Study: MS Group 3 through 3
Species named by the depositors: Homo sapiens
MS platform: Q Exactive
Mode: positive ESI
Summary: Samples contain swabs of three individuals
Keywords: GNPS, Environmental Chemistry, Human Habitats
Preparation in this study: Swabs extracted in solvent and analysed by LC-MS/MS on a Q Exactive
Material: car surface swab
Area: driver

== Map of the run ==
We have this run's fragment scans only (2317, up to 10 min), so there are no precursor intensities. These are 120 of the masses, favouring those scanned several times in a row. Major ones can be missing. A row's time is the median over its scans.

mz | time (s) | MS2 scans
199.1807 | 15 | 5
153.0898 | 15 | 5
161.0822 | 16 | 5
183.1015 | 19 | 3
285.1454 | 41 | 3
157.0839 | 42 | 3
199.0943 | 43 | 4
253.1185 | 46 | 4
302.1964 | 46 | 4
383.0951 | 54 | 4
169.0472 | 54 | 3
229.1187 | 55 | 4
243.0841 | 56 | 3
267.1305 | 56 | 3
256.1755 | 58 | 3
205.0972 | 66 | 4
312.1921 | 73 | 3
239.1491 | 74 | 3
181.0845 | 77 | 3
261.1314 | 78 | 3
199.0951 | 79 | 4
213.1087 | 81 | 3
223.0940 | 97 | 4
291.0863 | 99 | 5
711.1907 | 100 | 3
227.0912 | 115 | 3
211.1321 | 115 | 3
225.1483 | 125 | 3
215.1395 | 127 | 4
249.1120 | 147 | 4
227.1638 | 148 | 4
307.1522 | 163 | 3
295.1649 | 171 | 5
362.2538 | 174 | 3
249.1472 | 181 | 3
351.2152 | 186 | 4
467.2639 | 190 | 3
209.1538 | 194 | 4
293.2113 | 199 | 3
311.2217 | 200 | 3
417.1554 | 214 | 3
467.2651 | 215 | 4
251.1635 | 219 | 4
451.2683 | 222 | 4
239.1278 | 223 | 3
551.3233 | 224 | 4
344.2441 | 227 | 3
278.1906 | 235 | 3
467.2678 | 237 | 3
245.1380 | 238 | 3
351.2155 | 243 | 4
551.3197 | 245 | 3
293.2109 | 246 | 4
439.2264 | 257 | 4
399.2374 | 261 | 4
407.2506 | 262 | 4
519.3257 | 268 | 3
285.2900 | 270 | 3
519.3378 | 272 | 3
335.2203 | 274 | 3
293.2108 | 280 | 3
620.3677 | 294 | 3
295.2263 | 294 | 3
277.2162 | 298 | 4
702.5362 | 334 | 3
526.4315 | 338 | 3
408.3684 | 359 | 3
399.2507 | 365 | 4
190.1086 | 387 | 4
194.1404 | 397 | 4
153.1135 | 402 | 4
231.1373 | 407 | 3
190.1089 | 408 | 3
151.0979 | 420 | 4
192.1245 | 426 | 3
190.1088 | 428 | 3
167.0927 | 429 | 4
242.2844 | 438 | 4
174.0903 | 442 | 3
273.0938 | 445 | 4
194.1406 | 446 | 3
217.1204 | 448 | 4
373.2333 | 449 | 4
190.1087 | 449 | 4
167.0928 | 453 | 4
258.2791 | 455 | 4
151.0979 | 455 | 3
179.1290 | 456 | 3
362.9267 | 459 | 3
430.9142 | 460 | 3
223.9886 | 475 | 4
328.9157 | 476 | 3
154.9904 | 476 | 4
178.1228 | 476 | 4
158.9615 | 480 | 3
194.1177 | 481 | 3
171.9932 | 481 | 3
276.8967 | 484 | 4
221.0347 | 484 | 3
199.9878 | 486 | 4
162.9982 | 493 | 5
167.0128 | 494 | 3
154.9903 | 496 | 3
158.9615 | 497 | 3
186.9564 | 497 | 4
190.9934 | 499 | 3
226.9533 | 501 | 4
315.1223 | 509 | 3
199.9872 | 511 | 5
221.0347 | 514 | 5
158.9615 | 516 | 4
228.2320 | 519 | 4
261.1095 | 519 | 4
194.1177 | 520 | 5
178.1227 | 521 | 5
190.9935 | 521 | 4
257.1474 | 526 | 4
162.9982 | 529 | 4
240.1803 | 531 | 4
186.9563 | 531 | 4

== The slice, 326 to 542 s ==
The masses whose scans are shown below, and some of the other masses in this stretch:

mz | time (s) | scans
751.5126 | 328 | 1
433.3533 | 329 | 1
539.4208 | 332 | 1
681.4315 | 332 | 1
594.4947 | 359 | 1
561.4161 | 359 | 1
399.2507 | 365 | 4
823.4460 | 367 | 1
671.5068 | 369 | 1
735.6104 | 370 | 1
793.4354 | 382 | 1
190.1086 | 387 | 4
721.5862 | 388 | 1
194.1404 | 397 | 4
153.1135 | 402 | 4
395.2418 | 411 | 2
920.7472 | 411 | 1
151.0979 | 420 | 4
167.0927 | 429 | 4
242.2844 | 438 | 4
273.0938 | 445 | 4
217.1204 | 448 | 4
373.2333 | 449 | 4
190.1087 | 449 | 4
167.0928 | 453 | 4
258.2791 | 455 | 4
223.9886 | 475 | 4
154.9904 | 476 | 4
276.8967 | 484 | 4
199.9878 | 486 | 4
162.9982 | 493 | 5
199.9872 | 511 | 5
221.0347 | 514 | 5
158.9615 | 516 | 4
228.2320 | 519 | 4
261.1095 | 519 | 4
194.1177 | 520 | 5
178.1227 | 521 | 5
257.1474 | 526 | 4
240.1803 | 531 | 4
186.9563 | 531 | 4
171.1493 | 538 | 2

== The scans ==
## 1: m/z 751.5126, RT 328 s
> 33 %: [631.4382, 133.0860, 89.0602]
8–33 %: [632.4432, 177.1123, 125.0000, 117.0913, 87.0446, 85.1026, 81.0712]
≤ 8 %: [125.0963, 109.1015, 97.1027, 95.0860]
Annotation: By mass alone: 133.0860 C6H13O3+, 125.0963 C8H13O+, 117.0913 C6H13O2+, 109.1015 C8H13+, 95.0860 C7H11+, 89.0602 C4H9O2+, 87.0446 C4H7O2+. Often a marker: 133.0860 (polyethylene glycol unit), 89.0602 (polyethylene glycol unit); isomers are possible.

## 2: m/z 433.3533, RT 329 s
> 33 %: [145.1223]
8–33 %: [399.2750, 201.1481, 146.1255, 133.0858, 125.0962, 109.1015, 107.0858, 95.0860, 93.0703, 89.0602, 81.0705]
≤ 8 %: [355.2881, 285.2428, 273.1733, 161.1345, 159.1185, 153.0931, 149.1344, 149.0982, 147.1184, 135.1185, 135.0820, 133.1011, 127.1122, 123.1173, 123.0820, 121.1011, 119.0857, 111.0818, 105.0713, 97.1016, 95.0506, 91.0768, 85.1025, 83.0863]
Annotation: Ion formula probably C24H49O6+. Another ion of the same compound would help confirm this. Estimated probability 0.52.
Annotated peaks:
m/z 81.0705 C6H9+
m/z 83.0863 C6H11+
m/z 93.0703 C7H9+
m/z 95.0860 C7H11+
m/z 97.1016 C7H13+
m/z 107.0858 C8H11+
m/z 109.1015 C8H13+
m/z 119.0857 C9H11+
m/z 121.1011 C9H13+
m/z 123.1173 C9H15+
m/z 125.0962 C8H13O+
m/z 127.1122 C8H15O+
m/z 133.1011 C10H13+
m/z 145.1223 C8H17O2+
m/z 201.1481 C11H21O3+
m/z 285.2428 C17H33O3+ loss of C7H16O3

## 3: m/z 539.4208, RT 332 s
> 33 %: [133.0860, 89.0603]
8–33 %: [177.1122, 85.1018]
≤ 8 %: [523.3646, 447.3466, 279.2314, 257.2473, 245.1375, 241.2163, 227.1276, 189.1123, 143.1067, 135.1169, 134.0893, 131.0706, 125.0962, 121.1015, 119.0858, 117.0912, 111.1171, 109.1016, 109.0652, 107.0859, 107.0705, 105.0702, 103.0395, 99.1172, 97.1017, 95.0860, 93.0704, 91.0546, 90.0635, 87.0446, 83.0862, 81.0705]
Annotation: By mass alone: 133.0860 C6H13O3+, 125.0962 C8H13O+, 117.0912 C6H13O2+, 107.0859 C8H11+, 103.0395 C4H7O3+, 97.1017 C7H13+, 95.0860 C7H11+, 89.0603 C4H9O2+, 87.0446 C4H7O2+, 85.1018 C6H13+, 81.0705 C6H9+. Often a marker: 133.0860 (polyethylene glycol unit), 89.0603 (polyethylene glycol unit); isomers are possible.

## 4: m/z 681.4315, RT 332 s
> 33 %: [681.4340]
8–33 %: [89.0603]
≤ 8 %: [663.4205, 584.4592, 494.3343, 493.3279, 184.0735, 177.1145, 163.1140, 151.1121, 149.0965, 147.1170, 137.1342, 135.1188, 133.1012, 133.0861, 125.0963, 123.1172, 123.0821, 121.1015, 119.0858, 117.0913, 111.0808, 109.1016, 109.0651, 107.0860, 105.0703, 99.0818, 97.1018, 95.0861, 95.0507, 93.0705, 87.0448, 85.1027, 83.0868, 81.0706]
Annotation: Precursor loses H2O to 663.4205. Tentative formulas, best first: C36H61N2O10+, score 0.58. If right, neutral C36H60N2O10, [M+H]+. Under C36H61N2O10+: assigned product ions: 663.4205 C36H59N2O9+, 494.3343 C24H48NO9+, 493.3279 C27H45N2O6+, 151.1121 C10H15O+, 149.0965 C10H13O+, 147.1170 C11H15+, 133.1012 C10H13+, 125.0963 C8H13O+, 123.1172 C9H15+, 121.1015 C9H13+, 119.0858 C9H11+, 117.0913 C6H13O2+, 111.0808 C7H11O+, 109.1016 C8H13+, 109.0651 C7H9O+, 107.0860 C8H11+, 105.0703 C8H9+, 97.1018 C7H13+, 95.0861 C7H11+, 93.0705 C7H9+, 87.0448 C4H7O2+, 81.0706 C6H9+.

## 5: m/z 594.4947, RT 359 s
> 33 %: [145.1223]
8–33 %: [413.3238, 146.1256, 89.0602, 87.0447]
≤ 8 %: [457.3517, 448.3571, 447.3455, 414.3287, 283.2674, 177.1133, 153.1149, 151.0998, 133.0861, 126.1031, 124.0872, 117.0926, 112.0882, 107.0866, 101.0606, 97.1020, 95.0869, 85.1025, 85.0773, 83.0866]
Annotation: Ion formula probably C32H68NO8+. Another ion of the same compound would help confirm this. Estimated probability 0.89.
Annotated peaks:
m/z 87.0447 C4H7O2+
m/z 145.1223 C8H17O2+

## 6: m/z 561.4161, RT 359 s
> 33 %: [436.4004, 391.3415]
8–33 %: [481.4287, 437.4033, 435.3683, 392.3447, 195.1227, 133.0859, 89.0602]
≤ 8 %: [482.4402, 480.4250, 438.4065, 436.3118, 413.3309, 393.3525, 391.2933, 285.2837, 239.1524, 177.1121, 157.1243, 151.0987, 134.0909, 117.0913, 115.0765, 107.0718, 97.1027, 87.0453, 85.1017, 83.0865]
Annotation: By mass alone: 133.0859 C6H13O3+, 89.0602 C4H9O2+. Often a marker: 133.0859 (polyethylene glycol unit), 89.0602 (polyethylene glycol unit); isomers are possible.

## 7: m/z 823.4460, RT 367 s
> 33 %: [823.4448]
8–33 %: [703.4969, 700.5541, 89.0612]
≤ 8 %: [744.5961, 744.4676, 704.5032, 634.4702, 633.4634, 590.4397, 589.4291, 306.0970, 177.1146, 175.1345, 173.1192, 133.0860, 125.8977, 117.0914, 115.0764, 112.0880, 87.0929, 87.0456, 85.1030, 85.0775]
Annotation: Ion formula probably C41H68NaO15+.

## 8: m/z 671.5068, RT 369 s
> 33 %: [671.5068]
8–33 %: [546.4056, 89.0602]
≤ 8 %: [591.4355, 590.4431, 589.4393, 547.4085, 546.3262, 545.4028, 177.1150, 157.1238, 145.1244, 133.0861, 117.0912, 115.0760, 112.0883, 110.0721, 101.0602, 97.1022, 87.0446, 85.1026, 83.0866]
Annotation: By mass alone: 133.0861 C6H13O3+, 117.0912 C6H13O2+, 115.0760 C6H11O2+, 101.0602 C5H9O2+, 89.0602 C4H9O2+, 87.0446 C4H7O2+. Often a marker: 133.0861 (polyethylene glycol unit), 89.0602 (polyethylene glycol unit); isomers are possible.

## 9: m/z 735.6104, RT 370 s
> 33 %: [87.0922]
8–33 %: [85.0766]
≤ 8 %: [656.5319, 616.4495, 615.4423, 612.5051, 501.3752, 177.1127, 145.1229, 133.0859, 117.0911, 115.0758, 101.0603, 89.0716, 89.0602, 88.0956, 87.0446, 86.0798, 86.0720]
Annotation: By mass alone: 87.0922 C4H11N2+, 85.0766 C4H9N2+. Tentative formulas, best first: C40H83N2O9+, score 0.21.

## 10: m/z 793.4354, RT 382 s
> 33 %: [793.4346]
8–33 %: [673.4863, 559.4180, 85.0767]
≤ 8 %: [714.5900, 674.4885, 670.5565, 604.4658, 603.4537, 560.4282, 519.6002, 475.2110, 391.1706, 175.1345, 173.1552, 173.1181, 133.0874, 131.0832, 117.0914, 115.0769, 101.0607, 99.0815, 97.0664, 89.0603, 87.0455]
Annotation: By mass alone: 173.1181 C9H17O3+, 117.0914 C6H13O2+, 89.0603 C4H9O2+, 85.0767 C4H9N2+. Often a marker: 89.0603 (polyethylene glycol unit); isomers are possible.

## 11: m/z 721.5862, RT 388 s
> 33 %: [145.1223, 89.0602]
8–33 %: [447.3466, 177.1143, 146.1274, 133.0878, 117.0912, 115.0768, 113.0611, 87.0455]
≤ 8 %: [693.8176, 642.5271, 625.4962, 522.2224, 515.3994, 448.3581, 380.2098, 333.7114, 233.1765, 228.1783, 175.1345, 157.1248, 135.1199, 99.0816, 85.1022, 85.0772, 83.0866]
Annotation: By mass alone: 117.0912 C6H13O2+, 89.0602 C4H9O2+. Often a marker: 89.0602 (polyethylene glycol unit); isomers are possible.

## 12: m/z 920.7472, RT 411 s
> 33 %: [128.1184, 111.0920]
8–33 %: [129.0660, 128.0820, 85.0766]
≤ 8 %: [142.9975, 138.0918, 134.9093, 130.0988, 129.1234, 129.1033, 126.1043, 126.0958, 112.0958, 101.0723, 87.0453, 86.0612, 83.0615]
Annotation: By mass alone: 129.0660 C5H9N2O2+, 128.1184 C6H14N3+, 128.0820 C5H10N3O+, 111.0920 C6H11N2+, 85.0766 C4H9N2+.

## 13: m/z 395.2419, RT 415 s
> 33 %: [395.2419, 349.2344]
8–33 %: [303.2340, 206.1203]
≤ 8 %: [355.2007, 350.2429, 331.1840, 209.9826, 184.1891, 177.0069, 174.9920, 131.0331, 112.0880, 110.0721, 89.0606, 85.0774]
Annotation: Ion formula probably C20H36NaO6+. Estimated probability 0.66.
Annotated peaks:
m/z 89.0606 C4H9O2+
m/z 131.0331 C5H7O4+
m/z 349.2344 C19H34NaO4+ loss of CH2O2
m/z 395.2419 C20H36NaO6+ precursor

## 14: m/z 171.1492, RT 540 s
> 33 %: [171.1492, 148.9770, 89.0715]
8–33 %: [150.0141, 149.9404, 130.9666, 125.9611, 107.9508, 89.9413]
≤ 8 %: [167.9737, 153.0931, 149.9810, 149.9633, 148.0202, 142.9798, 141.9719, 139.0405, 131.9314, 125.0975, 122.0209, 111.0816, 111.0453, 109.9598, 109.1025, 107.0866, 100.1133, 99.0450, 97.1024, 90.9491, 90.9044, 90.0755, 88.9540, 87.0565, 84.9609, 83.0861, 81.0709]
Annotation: Ion formula probably C9H19N2O+. The call may need more than this one scan. Some main peaks are unassigned, so the spectrum may be mixed.

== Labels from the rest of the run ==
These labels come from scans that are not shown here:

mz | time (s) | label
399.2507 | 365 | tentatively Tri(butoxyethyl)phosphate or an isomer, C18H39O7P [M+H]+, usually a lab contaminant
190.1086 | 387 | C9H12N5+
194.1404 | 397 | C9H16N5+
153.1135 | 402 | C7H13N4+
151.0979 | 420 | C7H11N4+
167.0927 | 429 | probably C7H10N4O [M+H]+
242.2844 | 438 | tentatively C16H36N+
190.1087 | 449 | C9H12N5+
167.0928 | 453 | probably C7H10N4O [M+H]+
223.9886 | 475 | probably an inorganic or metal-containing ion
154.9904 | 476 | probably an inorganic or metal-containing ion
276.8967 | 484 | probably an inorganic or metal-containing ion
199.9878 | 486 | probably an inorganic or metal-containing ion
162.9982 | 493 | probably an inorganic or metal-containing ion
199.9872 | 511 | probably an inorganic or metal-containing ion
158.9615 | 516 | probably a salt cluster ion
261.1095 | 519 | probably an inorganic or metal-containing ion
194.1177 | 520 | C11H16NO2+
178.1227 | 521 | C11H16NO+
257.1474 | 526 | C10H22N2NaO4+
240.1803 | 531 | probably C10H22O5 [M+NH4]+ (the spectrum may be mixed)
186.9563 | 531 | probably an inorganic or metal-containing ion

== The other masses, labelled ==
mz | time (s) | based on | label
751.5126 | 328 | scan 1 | not assigned
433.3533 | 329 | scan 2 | tentatively C24H49O6+
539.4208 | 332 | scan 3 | not assigned
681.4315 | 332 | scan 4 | not assigned
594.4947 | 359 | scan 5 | tentatively C32H68NO8+
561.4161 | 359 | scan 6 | not assigned
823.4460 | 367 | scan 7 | tentatively C41H68NaO15+, in a PEG-type series, so probably a contaminant
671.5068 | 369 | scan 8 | not assigned
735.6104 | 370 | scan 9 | not assigned
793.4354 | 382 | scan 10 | not assigned
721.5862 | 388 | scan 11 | not assigned
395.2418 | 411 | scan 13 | tentatively C20H36NaO6+
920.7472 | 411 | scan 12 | not assigned
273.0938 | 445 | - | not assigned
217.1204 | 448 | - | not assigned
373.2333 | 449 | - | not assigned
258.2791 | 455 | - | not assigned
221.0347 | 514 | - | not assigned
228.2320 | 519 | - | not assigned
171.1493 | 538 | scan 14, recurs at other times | tentatively C9H19N2O+ (the spectrum may be mixed) (perhaps background, or a peak's tail)